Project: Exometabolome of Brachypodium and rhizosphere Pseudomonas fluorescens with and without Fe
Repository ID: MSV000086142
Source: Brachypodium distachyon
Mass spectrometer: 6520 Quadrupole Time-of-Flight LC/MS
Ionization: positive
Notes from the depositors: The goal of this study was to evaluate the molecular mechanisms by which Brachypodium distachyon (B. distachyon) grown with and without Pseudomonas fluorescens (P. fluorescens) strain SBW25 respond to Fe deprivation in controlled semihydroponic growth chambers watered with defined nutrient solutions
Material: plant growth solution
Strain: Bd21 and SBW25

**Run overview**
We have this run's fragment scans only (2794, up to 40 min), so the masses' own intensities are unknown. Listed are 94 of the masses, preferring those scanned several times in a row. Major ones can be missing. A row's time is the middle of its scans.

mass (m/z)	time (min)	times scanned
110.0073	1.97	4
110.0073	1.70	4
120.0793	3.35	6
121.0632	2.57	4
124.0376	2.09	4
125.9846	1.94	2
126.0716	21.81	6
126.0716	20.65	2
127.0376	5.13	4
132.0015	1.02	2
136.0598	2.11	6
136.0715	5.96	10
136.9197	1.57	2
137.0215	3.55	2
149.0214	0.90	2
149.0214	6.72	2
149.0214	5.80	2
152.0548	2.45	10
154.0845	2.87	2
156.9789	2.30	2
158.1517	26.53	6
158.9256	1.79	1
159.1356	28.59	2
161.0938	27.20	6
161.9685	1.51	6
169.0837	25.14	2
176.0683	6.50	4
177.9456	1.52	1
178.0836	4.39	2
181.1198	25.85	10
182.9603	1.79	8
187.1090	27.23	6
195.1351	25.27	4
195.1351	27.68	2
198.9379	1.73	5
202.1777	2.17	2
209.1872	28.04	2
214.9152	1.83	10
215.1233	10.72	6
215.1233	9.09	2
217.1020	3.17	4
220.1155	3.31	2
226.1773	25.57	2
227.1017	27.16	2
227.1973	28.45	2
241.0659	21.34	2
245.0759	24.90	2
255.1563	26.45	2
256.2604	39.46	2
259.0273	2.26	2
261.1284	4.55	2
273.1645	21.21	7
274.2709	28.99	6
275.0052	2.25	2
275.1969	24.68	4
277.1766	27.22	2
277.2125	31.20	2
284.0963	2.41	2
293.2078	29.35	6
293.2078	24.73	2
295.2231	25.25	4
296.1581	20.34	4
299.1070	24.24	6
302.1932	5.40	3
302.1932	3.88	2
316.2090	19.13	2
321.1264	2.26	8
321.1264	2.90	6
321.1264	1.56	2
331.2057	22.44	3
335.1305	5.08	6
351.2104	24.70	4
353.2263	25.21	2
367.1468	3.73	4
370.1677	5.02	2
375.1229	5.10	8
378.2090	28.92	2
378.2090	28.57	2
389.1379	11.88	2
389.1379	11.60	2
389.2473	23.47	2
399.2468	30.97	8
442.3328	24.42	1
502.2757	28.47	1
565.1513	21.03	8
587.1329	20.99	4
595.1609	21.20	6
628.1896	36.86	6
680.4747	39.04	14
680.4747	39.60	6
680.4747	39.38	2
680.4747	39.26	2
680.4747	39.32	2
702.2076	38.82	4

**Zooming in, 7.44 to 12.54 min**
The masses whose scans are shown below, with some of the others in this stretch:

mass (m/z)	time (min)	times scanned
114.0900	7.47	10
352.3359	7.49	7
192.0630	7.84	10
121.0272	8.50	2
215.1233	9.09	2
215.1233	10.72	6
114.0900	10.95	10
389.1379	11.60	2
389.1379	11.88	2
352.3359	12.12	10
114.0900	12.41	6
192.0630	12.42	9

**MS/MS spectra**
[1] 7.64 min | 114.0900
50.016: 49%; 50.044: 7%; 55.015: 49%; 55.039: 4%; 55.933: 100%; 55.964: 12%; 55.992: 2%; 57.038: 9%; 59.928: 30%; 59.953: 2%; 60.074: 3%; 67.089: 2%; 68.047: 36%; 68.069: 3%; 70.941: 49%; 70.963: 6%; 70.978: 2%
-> Ion formula probably C6H12NO+. This scan alone may not settle the call. Much of the strong signal is not assigned to this ion.

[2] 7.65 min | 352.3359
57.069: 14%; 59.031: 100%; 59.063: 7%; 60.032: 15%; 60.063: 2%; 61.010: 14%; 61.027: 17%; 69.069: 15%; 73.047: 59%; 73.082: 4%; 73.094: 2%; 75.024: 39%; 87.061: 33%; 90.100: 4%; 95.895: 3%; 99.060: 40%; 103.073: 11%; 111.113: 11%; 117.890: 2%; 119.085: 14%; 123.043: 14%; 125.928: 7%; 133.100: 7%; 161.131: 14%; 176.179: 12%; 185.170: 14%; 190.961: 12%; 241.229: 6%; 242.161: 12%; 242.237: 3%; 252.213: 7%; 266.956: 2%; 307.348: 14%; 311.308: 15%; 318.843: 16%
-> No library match. No confident formula. Fragments with one fitting formula: 133.100 C10H13+, 119.085 C9H11+, 69.069 C5H9+, 61.027 C2H5O2+, 57.069 C4H9+.

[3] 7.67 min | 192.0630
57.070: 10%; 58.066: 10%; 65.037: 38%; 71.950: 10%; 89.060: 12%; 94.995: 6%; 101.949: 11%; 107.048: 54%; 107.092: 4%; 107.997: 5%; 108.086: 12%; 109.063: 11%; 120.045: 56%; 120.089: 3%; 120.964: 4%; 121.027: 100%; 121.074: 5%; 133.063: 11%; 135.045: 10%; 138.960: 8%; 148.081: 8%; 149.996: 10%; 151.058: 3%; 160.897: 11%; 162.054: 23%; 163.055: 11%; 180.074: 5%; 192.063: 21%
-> Ion formula probably C10H10NO3+.
Fragment ions:
107.048 C7H7O+ (loss of C3H3NO2)
109.063 C7H9O+ (loss of C3HNO2)
121.027 C7H5O2+ (loss of C3H5NO)
133.063 C9H9O+ (loss of CHNO2)
162.054 C9H8NO2+ (loss of CH2O)
192.063 C10H10NO3+ (precursor)

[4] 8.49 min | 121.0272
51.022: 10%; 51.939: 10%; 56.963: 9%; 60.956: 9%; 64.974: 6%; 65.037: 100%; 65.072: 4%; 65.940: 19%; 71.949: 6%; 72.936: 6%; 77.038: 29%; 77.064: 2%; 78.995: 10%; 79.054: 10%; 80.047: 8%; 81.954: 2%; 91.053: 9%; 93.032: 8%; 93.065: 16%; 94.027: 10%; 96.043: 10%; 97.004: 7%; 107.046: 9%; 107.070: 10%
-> Ion formula C7H5O2+; adduct and structure open.
Possible structures for C7H4O2 [M+H]+ (probability):
0.25 6-oxocyclohexa-1,3,4-triene-1-carbaldehyde, O=CC1=CC=C=CC1=O
0.07 2-hydroxybicyclo[2.2.1]hepta-1,3,5-trien-7-one, O=C1C2=CC(O)=C1C=C2
0.68 other
Fragment ions:
51.022 C4H3+ (loss of C3H2O2)
65.037 C5H5+ (loss of C2O2)
77.038 C6H5+ (loss of CO2)
93.032 C6H5O+ (loss of CO)

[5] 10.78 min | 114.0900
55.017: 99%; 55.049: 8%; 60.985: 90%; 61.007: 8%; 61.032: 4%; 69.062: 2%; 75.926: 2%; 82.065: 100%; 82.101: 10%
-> Ion formula C6H12NO+; adduct and structure open.
Possible structures for C6H11NO [M+H]+ (probability):
0.11 5,5-dimethyl-1-pyrroline N-oxide, CC1(C)CCC=[N+]1[O-]
0.03 5-methoxy-2,3,4,5-tetrahydropyridine, COC1C=NCCC1
0.86 other
Fragment ions:
55.017 C3H3O+ (loss of C3H9N)
82.065 C5H8N+ (loss of CH4O)

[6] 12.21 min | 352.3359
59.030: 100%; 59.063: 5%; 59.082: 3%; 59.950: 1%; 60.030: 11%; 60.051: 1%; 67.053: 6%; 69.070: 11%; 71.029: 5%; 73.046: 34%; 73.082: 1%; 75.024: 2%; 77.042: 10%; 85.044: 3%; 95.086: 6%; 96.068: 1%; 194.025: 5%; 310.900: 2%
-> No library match. No confident formula. Fragments with one fitting formula: 95.086 C7H11+, 69.070 C5H9+, 67.053 C5H7+.

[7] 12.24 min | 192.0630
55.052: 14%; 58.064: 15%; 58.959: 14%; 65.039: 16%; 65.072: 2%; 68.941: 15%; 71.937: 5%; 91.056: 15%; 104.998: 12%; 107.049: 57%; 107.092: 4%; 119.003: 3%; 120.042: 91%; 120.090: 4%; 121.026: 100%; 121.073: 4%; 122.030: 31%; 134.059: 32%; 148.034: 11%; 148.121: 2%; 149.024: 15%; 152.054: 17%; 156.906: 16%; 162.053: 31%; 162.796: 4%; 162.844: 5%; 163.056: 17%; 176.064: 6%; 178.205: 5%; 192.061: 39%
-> Ion formula probably C10H10NO3+.

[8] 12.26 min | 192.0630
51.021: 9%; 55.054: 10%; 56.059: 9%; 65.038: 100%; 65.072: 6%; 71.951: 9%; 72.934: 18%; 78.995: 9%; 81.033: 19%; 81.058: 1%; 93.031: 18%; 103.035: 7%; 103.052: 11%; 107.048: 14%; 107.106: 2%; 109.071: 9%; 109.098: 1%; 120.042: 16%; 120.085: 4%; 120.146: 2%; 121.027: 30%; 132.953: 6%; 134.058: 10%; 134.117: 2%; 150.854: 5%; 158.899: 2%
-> Ion formula probably C10H10NO3+. This scan alone may not settle the call.
Fragment ions:
51.021 C4H3+
55.054 C4H7+
65.038 C5H5+
81.033 C5H5O+
107.048 C7H7O+ (loss of C3H3NO2)
121.027 C7H5O2+ (loss of C3H5NO)
134.058 C8H8NO+ (loss of C2H2O2)

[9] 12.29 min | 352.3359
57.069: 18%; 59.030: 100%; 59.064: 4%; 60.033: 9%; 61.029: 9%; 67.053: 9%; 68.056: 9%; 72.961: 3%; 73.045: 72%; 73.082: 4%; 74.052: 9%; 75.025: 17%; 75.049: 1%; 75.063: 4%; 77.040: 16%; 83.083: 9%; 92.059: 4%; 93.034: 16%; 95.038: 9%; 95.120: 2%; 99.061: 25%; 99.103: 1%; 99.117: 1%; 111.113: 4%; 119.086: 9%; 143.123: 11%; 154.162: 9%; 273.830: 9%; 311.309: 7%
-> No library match. No confident formula. Fragments with one fitting formula: 67.053 C5H7+, 57.069 C4H9+.

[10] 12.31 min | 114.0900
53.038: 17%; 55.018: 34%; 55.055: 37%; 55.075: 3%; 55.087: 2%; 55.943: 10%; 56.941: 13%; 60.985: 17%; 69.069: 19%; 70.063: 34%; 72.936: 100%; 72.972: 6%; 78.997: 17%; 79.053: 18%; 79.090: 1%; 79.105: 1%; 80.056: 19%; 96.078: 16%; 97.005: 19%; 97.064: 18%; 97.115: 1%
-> Ion formula C6H12NO+; adduct and structure open. Much of the strong signal is not assigned to this ion.

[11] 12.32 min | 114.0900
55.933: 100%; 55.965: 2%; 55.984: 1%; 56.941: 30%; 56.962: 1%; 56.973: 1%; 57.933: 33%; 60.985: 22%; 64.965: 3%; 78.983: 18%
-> Reads as inorganic or metal-containing ion.

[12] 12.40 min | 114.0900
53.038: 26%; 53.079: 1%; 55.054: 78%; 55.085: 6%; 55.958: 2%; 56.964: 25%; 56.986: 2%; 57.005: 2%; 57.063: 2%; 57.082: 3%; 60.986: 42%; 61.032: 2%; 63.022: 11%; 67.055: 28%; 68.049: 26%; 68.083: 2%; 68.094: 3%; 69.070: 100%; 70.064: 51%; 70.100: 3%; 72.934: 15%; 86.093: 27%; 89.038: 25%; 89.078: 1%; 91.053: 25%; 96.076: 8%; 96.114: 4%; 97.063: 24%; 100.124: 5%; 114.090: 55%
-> Ion formula C6H12NO+; adduct and structure open.
Possible structures for C6H11NO [M+H]+ (probability):
0.10 Caprolactam, OC1=NCCCCC1
0.90 other
Fragment ions:
53.038 C4H5+ (loss of C2H7NO)
55.054 C4H7+ (loss of C2H5NO)
68.049 C4H6N+ (loss of C2H6O)
69.070 C5H9+ (loss of CH3NO)
70.064 C4H8N+ (loss of C2H4O)
114.090 C6H12NO+ (precursor)

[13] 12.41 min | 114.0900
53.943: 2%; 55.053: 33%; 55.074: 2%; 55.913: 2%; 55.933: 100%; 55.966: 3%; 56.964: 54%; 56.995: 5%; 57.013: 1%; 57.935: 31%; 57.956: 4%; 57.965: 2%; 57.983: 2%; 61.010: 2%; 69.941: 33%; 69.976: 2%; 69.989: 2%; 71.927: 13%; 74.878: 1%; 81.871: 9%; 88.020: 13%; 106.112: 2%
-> Reads as inorganic or metal-containing ion.

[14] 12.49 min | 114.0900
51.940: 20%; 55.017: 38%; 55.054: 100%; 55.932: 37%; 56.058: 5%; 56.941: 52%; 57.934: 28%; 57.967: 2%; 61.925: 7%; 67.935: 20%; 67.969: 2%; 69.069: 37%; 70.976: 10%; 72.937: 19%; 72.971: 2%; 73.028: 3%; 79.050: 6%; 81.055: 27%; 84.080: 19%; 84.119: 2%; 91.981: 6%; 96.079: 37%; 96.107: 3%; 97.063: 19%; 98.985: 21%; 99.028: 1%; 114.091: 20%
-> C6H12NO+; most likely C6H11NO as [M+H]+. No structure assigned.

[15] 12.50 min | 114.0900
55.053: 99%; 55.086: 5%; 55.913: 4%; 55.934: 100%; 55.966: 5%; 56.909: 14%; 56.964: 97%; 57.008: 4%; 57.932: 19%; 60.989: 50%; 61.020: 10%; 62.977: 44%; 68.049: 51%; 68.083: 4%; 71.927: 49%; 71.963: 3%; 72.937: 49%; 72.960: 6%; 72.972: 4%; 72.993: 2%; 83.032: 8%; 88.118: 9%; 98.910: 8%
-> Ion formula probably C6H12NO+. This scan alone may not settle the call. Much of the strong signal is not assigned to this ion.

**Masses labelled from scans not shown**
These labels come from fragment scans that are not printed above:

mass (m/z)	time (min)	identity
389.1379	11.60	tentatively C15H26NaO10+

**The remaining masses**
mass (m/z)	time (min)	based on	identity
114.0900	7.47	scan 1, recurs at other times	tentatively C6H12NO+ (the spectrum may be mixed) (perhaps background, or a peak's tail)
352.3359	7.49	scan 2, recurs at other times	unknown (perhaps background, or a peak's tail)
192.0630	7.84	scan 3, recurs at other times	tentatively C10H10NO3+ (perhaps background, or a peak's tail)
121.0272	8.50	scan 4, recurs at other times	C7H5O2+ (perhaps background, or a peak's tail)
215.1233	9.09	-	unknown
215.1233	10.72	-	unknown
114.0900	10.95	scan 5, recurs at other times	C6H12NO+ (perhaps background, or a peak's tail)
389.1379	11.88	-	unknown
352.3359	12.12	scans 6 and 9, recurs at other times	unknown (perhaps background, or a peak's tail)
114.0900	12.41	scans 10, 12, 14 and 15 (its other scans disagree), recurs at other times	probably C6H11NO [M+H]+ (perhaps background, or a peak's tail)
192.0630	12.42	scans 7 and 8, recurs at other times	tentatively C10H10NO3+ (perhaps background, or a peak's tail)